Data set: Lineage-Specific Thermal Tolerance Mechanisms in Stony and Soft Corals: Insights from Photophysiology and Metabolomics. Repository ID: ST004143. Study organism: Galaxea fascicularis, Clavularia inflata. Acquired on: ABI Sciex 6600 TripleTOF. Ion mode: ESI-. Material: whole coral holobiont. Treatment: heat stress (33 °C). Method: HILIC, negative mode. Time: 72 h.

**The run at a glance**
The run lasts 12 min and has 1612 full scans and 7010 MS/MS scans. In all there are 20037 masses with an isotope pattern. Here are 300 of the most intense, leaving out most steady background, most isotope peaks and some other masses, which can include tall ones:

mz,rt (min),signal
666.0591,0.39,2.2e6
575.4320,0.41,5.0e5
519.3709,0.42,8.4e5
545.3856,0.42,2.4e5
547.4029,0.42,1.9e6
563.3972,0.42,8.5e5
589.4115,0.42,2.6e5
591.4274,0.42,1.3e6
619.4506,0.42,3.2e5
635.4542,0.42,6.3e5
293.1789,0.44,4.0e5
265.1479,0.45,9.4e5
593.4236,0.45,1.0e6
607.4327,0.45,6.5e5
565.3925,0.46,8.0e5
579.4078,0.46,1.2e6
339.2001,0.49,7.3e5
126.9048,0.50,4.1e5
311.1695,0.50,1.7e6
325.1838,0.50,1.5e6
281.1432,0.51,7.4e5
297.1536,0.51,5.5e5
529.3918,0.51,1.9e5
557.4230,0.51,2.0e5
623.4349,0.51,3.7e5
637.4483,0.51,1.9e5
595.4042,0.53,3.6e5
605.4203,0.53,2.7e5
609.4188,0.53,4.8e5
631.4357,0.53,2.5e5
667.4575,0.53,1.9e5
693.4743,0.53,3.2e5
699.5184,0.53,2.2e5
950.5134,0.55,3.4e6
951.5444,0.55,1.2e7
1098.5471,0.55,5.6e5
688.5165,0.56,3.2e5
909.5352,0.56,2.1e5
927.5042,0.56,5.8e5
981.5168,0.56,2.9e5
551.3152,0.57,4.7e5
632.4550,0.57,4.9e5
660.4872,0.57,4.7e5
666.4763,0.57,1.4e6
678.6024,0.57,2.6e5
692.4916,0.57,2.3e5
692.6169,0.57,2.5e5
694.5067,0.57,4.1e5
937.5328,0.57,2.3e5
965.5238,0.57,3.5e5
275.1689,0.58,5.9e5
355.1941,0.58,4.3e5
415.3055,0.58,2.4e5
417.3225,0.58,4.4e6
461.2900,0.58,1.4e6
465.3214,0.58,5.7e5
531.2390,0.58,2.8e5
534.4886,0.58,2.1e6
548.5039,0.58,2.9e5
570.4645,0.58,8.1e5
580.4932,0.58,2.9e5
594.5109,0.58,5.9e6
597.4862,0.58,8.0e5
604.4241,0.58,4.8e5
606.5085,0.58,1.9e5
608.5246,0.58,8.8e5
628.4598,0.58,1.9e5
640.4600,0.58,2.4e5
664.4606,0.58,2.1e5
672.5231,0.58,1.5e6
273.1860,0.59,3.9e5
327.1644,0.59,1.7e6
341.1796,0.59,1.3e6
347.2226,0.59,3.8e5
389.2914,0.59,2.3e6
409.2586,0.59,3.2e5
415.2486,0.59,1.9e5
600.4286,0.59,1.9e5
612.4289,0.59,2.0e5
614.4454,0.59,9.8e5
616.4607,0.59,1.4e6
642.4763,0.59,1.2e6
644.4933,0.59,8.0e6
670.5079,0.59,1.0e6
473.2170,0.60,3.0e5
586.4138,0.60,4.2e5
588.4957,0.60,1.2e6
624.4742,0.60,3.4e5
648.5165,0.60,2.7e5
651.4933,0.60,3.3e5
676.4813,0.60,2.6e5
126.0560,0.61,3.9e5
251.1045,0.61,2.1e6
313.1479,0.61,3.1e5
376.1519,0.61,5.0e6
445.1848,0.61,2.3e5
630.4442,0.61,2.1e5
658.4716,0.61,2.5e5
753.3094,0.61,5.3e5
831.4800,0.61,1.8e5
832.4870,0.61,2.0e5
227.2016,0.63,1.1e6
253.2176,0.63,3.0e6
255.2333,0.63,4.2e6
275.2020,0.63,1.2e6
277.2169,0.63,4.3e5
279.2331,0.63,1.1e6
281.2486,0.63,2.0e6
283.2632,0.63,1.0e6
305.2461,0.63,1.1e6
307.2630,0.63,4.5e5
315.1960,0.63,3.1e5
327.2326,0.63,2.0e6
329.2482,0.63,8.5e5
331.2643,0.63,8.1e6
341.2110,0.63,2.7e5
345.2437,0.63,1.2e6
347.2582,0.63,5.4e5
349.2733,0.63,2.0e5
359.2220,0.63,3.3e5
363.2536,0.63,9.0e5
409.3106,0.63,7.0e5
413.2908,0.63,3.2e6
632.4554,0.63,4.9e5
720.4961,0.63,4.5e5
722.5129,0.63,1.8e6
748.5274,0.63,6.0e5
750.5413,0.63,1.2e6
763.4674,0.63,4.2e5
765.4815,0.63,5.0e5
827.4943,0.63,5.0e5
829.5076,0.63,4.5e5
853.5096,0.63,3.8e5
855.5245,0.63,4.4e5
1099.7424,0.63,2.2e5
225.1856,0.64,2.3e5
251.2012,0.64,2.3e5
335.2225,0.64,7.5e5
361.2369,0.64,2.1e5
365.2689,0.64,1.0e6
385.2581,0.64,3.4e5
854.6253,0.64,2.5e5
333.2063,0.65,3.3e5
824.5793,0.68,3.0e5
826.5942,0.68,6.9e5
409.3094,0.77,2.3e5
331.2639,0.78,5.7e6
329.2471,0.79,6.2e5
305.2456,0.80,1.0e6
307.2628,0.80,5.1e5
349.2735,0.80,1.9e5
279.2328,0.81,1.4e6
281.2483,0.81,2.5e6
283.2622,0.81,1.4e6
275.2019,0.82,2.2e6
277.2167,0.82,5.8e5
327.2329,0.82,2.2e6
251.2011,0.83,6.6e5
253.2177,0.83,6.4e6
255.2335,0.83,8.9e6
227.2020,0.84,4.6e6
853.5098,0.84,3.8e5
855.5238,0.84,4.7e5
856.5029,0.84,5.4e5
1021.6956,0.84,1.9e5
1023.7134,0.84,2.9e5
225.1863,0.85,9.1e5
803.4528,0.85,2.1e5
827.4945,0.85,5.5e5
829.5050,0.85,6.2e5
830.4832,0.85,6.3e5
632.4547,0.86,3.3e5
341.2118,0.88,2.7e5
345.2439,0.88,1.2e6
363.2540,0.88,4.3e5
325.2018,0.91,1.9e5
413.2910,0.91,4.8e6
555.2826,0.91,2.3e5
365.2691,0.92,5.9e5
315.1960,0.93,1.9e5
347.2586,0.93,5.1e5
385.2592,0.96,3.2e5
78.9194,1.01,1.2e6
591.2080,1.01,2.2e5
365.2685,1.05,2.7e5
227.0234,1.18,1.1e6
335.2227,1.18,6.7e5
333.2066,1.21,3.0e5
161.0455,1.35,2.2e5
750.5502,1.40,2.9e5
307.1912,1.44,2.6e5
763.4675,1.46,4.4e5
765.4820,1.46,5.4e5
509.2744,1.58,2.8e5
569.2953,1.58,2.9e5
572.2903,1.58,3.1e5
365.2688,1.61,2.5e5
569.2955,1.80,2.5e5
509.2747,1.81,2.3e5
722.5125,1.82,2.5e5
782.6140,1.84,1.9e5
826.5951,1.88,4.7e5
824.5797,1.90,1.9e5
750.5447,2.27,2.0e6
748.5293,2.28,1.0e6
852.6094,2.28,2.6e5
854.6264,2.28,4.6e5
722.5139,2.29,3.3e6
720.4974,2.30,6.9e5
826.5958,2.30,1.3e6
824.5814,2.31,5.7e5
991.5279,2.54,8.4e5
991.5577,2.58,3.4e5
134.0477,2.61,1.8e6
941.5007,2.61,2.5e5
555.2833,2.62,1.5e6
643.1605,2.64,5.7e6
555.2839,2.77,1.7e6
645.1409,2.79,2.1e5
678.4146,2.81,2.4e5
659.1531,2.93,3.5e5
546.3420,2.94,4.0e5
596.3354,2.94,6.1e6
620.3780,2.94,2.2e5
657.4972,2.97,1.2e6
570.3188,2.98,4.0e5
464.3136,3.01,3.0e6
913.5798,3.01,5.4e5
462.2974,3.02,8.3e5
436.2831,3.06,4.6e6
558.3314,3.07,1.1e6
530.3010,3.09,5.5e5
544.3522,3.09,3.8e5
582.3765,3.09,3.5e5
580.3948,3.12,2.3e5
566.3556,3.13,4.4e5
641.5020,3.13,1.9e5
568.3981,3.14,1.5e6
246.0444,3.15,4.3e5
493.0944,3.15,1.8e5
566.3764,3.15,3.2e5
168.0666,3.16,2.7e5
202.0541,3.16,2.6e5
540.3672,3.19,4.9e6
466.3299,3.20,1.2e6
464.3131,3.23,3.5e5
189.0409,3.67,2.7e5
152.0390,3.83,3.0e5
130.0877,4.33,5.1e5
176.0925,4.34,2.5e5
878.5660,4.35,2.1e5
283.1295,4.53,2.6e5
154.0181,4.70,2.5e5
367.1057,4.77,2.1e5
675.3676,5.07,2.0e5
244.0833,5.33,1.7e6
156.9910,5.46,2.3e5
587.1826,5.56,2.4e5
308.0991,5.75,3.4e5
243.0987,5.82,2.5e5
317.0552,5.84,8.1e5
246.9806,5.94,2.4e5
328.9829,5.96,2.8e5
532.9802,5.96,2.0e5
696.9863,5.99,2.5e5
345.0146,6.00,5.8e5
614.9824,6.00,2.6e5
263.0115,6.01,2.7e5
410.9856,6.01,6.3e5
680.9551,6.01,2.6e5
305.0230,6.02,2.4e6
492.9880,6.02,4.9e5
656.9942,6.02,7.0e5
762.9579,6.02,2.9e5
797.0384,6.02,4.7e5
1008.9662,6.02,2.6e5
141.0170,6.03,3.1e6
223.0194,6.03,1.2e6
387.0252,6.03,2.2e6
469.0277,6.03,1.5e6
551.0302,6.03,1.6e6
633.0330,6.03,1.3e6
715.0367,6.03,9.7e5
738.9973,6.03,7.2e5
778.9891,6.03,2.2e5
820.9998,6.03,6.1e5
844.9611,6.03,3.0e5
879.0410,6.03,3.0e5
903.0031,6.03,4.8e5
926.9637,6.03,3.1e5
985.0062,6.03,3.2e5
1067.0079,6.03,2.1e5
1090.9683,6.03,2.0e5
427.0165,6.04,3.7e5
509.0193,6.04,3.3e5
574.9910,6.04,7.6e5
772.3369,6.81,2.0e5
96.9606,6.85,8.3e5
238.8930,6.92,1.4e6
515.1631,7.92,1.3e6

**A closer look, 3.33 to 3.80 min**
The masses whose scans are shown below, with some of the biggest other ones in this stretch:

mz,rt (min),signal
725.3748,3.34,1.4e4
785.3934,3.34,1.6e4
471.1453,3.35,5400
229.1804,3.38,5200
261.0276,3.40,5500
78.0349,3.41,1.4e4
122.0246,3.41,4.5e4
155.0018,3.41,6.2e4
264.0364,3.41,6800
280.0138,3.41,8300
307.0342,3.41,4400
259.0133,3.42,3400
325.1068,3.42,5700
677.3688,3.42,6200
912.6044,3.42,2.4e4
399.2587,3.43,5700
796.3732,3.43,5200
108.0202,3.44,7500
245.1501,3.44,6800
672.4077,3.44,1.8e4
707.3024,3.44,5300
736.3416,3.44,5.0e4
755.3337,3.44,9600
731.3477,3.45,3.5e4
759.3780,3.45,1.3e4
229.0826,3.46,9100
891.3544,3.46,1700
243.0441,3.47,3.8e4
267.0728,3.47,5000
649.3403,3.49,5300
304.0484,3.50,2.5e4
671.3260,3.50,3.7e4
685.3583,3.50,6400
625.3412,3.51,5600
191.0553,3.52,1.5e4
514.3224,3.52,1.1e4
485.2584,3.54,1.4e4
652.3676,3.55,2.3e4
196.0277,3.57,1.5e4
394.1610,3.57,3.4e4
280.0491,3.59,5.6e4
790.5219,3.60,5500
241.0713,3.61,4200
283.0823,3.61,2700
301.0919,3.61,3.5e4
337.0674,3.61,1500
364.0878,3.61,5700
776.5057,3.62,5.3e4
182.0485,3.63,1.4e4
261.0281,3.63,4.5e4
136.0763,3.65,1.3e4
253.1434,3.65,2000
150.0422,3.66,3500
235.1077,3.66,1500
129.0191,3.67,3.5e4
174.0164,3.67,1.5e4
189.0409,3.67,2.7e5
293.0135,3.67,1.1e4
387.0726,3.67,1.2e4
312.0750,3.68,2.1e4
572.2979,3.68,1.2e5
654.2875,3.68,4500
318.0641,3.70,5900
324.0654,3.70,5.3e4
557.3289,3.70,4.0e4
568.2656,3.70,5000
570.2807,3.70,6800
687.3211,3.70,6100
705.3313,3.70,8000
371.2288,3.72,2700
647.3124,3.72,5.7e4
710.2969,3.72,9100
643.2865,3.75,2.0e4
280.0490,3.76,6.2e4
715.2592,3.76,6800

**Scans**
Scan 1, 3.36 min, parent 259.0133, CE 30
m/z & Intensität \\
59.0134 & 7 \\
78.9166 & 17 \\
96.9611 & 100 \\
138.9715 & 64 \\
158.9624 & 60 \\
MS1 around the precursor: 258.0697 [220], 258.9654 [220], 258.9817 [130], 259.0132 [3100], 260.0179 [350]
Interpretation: Ion C6H11O9S-, likely [M-H]- of C6H12O9S; structure open.
Peak formulas, by exact mass:
- m/z 59.0134 C2H3O2-
- m/z 96.9611 HO4S-
- m/z 138.9715 C2H3O5S-
Possible structures for C6H12O9S [M-H]- (probability):
- 0.13 galactose 6-sulfate, O=S(=O)(O)OCC1OC(O)C(O)C(O)C1O
- 0.05 glucose 6-sulfate, O=CC(O)C(O)C(O)C(O)COS(=O)(=O)O
- 0.05 O=S(=O)(O)OC1C(O)OC(CO)C(O)C1O
- 0.04 O=CC(OS(=O)(=O)O)C(O)C(O)C(O)CO
- 0.73 something else

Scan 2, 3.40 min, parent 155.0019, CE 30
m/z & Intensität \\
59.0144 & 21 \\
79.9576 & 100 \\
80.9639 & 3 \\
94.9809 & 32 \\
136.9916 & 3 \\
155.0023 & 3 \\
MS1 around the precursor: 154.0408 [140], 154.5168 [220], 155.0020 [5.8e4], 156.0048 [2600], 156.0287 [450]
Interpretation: The ion is C3H7O5S-. Class: Organic sulfonic acids and derivatives.
Peak formulas, by exact mass:
- m/z 59.0144 C2H3O2- loss of CH4O3S
- m/z 94.9809 CH3O3S- loss of C2H4O2
- m/z 155.0023 precursor

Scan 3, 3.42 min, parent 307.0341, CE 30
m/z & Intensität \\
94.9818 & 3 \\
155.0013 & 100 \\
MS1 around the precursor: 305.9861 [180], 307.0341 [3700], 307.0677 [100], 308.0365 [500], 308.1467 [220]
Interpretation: The ion is C7H15O11S-. Class: Organic sulfuric acids and derivatives. This ion alone may not settle the call.
Peak formulas, by exact mass:
- m/z 155.0013 C3H7O5S-

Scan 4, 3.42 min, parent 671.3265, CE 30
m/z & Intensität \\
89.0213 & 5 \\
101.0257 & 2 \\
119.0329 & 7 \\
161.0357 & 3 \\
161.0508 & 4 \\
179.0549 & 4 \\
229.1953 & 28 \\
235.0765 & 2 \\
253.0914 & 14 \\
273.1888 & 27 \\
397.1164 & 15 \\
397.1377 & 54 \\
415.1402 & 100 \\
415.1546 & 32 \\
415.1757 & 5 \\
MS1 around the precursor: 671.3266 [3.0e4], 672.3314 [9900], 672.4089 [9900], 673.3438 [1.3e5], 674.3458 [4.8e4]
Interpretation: Level 4: C36H42F2N8O3 | [M-H]-.
Peak formulas, by exact mass:
- m/z 89.0213 C4H3F2-
- m/z 229.1953 C17H25-
- m/z 253.0914 C11H11F2N4O-

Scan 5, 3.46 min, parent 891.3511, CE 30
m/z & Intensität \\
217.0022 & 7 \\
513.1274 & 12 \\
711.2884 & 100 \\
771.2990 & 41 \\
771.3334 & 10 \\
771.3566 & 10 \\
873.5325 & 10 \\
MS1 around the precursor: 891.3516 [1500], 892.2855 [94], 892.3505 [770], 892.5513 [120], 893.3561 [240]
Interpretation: Ion formula probably C40H59O22-. This ion alone may not settle the call.
Peak formulas, by exact mass:
- m/z 711.2884 C34H47O16-
- m/z 771.3334 C33H55O20-

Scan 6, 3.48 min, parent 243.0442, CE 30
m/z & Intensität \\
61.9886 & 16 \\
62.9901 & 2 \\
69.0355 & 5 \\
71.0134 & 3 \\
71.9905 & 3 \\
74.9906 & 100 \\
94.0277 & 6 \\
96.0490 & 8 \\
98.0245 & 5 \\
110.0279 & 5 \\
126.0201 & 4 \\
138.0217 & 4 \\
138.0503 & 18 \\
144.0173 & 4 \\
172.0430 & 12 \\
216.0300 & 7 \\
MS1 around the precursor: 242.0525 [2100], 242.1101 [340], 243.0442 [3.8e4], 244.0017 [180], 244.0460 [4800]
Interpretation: The ion is C9H11N2O4S-. Class: Carboxylic acids and derivatives.
Peak formulas, by exact mass:
- m/z 69.0355 C4H5O-
- m/z 74.9906 C2H3OS-
- m/z 98.0245 C4H4NO2-
- m/z 138.0503 C8H10S-•
- m/z 172.0430 C7H10NO2S- loss of C2HNO2

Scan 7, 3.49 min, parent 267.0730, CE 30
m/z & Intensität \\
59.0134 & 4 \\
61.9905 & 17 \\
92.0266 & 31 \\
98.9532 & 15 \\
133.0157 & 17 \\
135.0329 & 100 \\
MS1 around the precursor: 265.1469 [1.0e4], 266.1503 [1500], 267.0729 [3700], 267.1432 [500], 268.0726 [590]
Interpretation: The ion is C10H11N4O5-.
Peak formulas, by exact mass:
- m/z 59.0134 C2H3O2-
- m/z 135.0329 C7H5NO2-•

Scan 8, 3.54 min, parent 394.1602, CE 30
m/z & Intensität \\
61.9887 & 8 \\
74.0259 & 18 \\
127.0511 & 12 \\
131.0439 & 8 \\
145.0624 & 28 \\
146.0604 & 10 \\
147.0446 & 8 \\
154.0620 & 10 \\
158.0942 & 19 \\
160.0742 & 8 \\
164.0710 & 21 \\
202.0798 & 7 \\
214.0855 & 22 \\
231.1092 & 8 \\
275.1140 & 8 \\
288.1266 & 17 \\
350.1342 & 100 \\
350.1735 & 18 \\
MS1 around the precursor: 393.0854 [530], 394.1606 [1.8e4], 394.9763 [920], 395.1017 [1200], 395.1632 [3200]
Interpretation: Ion C18H24N3O7-, likely [M-H]- of C18H25N3O7; structure open.
Peak formulas, by exact mass:
- m/z 127.0511 C5H7N2O2-
- m/z 145.0624 C5H9N2O3-
- m/z 146.0604 C9H8NO-
- m/z 147.0446 C9H7O2-
- m/z 154.0620 C6H8N3O2-
- m/z 158.0942 C6H12N3O2-
- m/z 164.0710 C9H10NO2-
- m/z 214.0855 C10H14O5-•
- m/z 275.1140 C12H19O7-
- m/z 350.1342 C16H20N3O6- loss of C2H4O
- m/z 350.1735 C17H24N3O5- loss of CO2
Possible structures for C18H25N3O7 [M-H]- (probability):
- 0.20 Glu-Phe-Thr, CC(O)C(NC(=O)C(Cc1ccccc1)NC(=O)C(N)CCC(=O)O)C(=O)O
- 0.80 something else

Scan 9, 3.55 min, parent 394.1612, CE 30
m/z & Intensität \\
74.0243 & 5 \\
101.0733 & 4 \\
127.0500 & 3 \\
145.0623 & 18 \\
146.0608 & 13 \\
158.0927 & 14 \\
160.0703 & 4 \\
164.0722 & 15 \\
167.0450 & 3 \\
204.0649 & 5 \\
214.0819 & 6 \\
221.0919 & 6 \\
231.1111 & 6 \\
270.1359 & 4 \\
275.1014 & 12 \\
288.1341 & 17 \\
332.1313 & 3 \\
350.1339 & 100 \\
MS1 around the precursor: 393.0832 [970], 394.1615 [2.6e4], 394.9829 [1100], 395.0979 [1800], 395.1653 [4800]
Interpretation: Ion C18H24N3O7-, likely [M-H]- of C18H25N3O7; structure open.
Peak formulas, by exact mass:
- m/z 74.0243 C2H4NO2-
- m/z 145.0623 C5H9N2O3-
- m/z 146.0608 C9H8NO-
- m/z 158.0927 C6H12N3O2-
- m/z 164.0722 C9H10NO2-
- m/z 214.0819 C8H12N3O4-
- m/z 221.0919 C11H13N2O3-
- m/z 275.1014 C11H17NO7-•
- m/z 288.1341 C15H18N3O3-
- m/z 350.1339 C16H20N3O6- loss of C2H4O
Possible structures for C18H25N3O7 [M-H]- (probability):
- 0.20 Glu-Phe-Thr, CC(O)C(NC(=O)C(Cc1ccccc1)NC(=O)C(N)CCC(=O)O)C(=O)O
- 0.80 something else

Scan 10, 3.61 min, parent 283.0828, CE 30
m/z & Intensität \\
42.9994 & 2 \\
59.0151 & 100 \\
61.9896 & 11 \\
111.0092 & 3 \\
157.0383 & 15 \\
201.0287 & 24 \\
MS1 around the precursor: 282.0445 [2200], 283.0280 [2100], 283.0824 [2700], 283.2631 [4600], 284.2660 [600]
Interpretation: Ion formula probably C13H15O7-. This ion alone may not settle the call. The spectrum may be mixed.

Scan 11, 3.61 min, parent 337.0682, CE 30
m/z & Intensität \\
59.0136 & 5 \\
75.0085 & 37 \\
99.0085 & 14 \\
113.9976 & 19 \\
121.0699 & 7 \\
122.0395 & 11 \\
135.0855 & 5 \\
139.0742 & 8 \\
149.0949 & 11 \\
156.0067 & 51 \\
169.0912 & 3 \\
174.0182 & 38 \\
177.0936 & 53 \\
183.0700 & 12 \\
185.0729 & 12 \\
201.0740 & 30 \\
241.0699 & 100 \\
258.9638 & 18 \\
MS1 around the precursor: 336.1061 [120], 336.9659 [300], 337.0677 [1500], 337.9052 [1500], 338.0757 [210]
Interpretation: Ion formula probably C13H18ClO8-. This ion alone may not settle the call.
Peak formulas, by exact mass:
- m/z 59.0136 C2H3O2-
- m/z 75.0085 C2H3O3-
- m/z 99.0085 C4H3O3-
- m/z 156.0067 C6H4O5-•
- m/z 174.0182 C6H6O6-•
- m/z 185.0729 C10H14ClO-
- m/z 241.0699 C11H13O6- loss of C2H5ClO2

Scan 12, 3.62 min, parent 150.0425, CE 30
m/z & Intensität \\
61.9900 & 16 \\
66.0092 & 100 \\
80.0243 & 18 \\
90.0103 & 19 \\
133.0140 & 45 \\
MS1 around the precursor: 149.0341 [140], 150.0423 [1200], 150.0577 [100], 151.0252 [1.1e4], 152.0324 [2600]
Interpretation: The ion is C5H4N5O-. Class: Imidazopyrimidines.
Peak formulas, by exact mass:
- m/z 80.0243 C3H2N3- loss of C2H2N2O
- m/z 90.0103 C4N3- loss of CH4N2O

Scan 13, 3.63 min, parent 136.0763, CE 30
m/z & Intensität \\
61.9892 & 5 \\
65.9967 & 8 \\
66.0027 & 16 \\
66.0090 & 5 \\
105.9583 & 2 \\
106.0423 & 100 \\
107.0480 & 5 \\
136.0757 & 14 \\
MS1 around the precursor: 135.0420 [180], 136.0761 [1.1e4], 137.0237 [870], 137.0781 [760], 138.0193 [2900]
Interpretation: The ion is C8H10NO-.
Peak formulas, by exact mass:
- m/z 106.0423 C7H6O-•
- m/z 136.0757 precursor

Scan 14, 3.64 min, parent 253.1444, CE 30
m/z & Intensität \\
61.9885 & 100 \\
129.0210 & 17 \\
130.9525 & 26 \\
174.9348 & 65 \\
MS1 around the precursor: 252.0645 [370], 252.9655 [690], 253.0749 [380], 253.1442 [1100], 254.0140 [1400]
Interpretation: Ion formula probably C14H21O4-. Some main peaks are unassigned, so the spectrum may be mixed. The spectrum may be mixed.

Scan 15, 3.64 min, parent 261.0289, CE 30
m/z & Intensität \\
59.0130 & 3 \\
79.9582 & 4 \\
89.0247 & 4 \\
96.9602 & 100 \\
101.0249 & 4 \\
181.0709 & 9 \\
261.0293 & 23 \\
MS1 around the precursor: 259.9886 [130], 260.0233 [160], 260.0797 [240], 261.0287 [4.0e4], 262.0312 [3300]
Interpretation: Ion C6H13O9S-, likely [M-H]- of C6H14O9S; structure open. Class: Organic sulfuric acids and derivatives.
Peak formulas, by exact mass:
- m/z 89.0247 C3H5O3-
- m/z 96.9602 HO4S-
- m/z 181.0709 C6H13O6- loss of SO3
- m/z 261.0293 precursor
Possible structures for C6H14O9S [M-H]- (probability):
- 0.11 O=S(=O)(O)OCC(O)C(O)C(O)C(O)CO (in silico)
- 0.89 something else

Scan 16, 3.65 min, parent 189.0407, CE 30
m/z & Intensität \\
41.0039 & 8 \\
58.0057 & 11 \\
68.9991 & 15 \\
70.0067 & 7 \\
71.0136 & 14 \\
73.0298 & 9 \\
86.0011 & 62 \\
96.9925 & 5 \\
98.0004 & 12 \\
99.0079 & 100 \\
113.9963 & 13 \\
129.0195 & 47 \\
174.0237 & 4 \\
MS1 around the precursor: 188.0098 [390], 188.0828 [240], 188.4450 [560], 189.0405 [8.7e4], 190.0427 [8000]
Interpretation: The ion is C7H9O6-.
Peak formulas, by exact mass:
- m/z 41.0039 C2HO-
- m/z 68.9991 C3HO2-
- m/z 71.0136 C3H3O2-
- m/z 73.0298 C3H5O2-
- m/z 96.9925 C4HO3- loss of C3H8O3
- m/z 98.0004 C4H2O3-•
- m/z 99.0079 C4H3O3- loss of C3H6O3
- m/z 113.9963 C4H2O4-•
- m/z 129.0195 C5H5O4- loss of C2H4O2

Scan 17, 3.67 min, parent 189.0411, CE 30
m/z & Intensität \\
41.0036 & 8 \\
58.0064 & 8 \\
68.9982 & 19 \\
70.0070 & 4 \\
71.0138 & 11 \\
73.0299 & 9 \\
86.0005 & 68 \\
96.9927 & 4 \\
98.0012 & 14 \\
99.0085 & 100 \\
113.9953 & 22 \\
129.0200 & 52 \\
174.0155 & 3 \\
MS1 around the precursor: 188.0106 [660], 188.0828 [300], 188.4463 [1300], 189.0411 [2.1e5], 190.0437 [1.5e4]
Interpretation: The ion is C7H9O6-.
Peak formulas, by exact mass:
- m/z 41.0036 C2HO-
- m/z 68.9982 C3HO2-
- m/z 71.0138 C3H3O2-
- m/z 73.0299 C3H5O2-
- m/z 96.9927 C4HO3- loss of C3H8O3
- m/z 98.0012 C4H2O3-•
- m/z 99.0085 C4H3O3- loss of C3H6O3
- m/z 113.9953 C4H2O4-•
- m/z 129.0200 C5H5O4- loss of C2H4O2

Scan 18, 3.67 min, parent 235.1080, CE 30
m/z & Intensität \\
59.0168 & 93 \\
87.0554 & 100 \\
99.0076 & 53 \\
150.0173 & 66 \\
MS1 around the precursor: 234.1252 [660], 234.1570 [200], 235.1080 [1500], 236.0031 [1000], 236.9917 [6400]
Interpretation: Ion C12H15N2O3-, likely [M-H]- of C12H16N2O3; structure open. Some main peaks are unassigned, so the spectrum may be mixed.

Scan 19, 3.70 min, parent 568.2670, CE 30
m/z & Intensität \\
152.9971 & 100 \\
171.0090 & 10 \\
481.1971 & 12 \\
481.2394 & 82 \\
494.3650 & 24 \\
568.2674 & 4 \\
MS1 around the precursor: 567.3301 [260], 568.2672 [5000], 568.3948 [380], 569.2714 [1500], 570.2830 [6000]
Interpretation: The ion is C28H43NO9P-.

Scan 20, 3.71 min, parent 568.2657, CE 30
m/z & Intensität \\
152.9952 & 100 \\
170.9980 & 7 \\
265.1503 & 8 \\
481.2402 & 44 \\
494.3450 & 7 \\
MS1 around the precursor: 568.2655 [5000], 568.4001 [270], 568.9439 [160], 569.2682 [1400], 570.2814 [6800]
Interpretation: Tentatively the lipid LPS 22:6 (C28H44NO9P, [M-H]-).
Peak formulas, by exact mass:
- m/z 152.9952 C3H6O5P-

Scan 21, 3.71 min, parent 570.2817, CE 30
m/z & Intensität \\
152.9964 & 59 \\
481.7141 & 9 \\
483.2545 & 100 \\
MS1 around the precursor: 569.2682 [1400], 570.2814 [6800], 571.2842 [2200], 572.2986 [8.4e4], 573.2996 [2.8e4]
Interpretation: The ion is C28H45NO9P-. This scan alone may not settle the call.

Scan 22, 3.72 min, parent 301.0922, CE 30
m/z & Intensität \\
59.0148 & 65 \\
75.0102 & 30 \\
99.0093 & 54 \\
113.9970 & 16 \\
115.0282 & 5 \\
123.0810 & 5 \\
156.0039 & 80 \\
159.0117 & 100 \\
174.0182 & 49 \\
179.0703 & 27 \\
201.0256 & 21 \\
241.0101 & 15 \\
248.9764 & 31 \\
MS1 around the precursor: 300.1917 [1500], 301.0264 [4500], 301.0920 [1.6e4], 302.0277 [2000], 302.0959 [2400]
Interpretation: Elutes with scan 11, and together they fit one molecule, C13H18O8, as [M+Cl]- there and [M-H]- here. So this ion is probably C13H17O8-.

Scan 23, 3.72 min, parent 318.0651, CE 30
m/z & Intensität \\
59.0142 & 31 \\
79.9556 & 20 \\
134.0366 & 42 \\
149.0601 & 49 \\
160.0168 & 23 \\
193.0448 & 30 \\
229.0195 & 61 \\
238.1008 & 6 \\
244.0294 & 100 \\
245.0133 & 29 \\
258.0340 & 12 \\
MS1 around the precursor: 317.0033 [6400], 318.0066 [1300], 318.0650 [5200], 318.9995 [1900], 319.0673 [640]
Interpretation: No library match. No confident formula. By mass alone: 59.0142 C2H3O2-.

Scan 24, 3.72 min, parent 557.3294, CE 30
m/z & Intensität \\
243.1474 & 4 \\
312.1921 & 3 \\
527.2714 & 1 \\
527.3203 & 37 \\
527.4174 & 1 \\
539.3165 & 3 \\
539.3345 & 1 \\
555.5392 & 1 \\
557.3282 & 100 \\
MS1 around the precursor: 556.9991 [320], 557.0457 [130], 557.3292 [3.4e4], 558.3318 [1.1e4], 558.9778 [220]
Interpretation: Ion C25H45N6O8-, likely [M-H]- of C25H46N6O8; structure open.
Peak formulas, by exact mass:
- m/z 312.1921 C15H26N3O4-
- m/z 527.3203 C24H43N6O7- loss of CH2O
- m/z 539.3165 C25H43N6O7- loss of H2O
- m/z 557.3282 precursor

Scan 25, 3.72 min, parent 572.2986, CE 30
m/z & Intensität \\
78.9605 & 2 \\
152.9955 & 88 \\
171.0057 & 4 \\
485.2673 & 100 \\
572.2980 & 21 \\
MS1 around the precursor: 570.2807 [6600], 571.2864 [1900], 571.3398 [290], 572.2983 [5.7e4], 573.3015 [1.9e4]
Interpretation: Tentatively the lipid LPS 22:4 (C28H48NO9P, [M-H]-).
Peak formulas, by exact mass:
- m/z 152.9955 C3H6O5P-
- m/z 485.2673 C25H42O7P- loss of C3H5NO2
- m/z 572.2980 precursor

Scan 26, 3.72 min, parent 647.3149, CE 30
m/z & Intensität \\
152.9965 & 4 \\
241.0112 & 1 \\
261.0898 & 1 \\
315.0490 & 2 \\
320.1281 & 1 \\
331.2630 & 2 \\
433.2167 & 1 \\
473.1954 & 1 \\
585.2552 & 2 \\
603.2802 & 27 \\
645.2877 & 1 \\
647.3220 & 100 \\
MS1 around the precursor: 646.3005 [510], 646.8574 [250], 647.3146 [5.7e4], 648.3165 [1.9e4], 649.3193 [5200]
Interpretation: The ion is C31H52O12P-. This scan alone may not settle the call.

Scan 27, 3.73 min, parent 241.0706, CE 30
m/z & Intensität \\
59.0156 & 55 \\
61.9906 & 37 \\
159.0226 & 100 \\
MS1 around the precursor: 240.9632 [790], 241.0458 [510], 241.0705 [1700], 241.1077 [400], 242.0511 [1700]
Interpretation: Ion formula probably C11H13O6-. This ion alone may not settle the call. Some main peaks are unassigned, so the spectrum may be mixed. The spectrum may be mixed.

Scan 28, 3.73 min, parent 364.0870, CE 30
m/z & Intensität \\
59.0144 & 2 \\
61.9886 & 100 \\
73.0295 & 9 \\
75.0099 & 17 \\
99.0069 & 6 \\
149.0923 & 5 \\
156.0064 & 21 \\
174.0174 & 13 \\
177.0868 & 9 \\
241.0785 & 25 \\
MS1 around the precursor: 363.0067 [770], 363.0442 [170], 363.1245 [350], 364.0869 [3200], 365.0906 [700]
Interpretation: Appears at about the same time as scan 11, and together they fit one molecule, C13H18O8, as [M+Cl]- there and [M+NO3]- here. Without that clue: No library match. No confident formula. By mass alone: 149.0923 C5H13N2O3-, 75.0099 C2H3O3-, 73.0295 C3H5O2-.

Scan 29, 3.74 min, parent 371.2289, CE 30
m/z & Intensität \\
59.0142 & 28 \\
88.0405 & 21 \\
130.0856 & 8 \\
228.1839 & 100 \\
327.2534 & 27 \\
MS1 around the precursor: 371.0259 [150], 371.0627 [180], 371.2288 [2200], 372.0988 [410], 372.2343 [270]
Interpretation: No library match. Formula candidates: C17H31N4O5- 0.48. By mass alone: 88.0405 C3H6NO2-, 59.0142 C2H3O2-.

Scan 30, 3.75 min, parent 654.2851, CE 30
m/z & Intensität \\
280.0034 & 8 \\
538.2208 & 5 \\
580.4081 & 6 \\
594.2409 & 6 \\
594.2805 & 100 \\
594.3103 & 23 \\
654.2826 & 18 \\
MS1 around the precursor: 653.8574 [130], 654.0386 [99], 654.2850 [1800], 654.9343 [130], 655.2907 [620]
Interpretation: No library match. Formula candidates: C28H49NO14P- 0.13.

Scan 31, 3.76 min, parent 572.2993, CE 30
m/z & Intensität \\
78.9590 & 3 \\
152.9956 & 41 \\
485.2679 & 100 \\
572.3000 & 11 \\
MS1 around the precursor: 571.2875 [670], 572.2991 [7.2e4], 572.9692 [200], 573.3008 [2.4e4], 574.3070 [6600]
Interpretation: Tentatively the lipid LPS 20:1 (C26H50NO9P, [M+Na-2H]-). This ion alone may not settle the call.

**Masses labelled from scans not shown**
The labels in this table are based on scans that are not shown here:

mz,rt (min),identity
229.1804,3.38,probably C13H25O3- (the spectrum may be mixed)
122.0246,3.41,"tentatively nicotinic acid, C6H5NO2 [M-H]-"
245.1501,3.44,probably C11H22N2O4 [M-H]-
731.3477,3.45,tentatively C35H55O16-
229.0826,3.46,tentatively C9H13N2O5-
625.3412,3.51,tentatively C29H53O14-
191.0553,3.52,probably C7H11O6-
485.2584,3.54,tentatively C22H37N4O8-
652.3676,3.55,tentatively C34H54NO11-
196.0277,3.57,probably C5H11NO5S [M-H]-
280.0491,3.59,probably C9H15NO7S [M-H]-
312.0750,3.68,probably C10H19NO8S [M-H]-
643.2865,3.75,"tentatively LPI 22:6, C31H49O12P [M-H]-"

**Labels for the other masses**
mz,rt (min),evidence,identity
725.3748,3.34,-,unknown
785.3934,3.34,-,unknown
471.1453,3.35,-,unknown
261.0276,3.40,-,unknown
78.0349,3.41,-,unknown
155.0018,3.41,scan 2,C3H7O5S-
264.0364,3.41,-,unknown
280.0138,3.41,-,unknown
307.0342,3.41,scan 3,probably C7H15O11S-
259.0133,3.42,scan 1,probably C6H12O9S [M-H]-
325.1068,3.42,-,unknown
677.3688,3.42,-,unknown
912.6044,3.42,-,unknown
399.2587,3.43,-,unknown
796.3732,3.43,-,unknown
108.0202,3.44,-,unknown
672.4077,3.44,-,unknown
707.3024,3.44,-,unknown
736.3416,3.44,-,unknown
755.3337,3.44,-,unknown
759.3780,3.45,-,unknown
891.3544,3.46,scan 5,tentatively C40H59O22-
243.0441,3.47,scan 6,C9H11N2O4S-
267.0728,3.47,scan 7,C10H11N4O5-
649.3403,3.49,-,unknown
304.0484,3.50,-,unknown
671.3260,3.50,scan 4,probably C36H42F2N8O3 [M-H]-
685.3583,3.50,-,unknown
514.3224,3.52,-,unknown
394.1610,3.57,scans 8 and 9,probably C18H25N3O7 [M-H]-
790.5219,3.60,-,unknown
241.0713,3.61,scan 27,tentatively C11H13O6- (the spectrum may be mixed)
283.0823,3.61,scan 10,tentatively C13H15O7- (the spectrum may be mixed)
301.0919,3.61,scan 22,"tentatively C13H17O8- (the spectrum may be mixed), which with 337.0674 and 364.0878 fits [M-H]- of C13H18O8"
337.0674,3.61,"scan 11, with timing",probably [M+Cl]- of the molecule that gives 301.0919 (tentatively C13H18O8)
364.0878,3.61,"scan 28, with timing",probably [M+NO3]- of the molecule that gives 301.0919 (tentatively C13H18O8)
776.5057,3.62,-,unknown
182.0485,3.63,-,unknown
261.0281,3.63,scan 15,probably C6H14O9S [M-H]-
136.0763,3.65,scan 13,C8H10NO-
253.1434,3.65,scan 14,tentatively C14H21O4- (the spectrum may be mixed)
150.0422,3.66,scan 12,C5H4N5O-
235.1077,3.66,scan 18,probably C12H16N2O3 [M-H]- (the spectrum may be mixed)
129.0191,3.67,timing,probably an in-source fragment of the molecule that gives 189.0409 (C7H9O6-)
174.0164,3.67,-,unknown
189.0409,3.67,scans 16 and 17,C7H9O6-
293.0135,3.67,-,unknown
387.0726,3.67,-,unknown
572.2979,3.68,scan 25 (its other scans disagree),"tentatively LPS 22:4, C28H48NO9P [M-H]-"
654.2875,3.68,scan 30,unknown
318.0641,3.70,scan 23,unknown
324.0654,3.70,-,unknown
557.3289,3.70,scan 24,probably C25H46N6O8 [M-H]-
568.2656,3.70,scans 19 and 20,"tentatively LPS 22:6, C28H44NO9P [M-H]-"
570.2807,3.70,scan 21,probably C28H45NO9P-
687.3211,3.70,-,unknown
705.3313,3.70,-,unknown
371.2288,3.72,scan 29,unknown
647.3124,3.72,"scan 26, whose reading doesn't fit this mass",unknown
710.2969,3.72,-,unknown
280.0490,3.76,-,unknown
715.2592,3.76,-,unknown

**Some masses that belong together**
- At 3.61 min, 3 masses probably come from one molecule, C13H18O8: 301.0919 [M-H]-, 337.0674 [M+Cl]- and 364.0878 [M+NO3]-.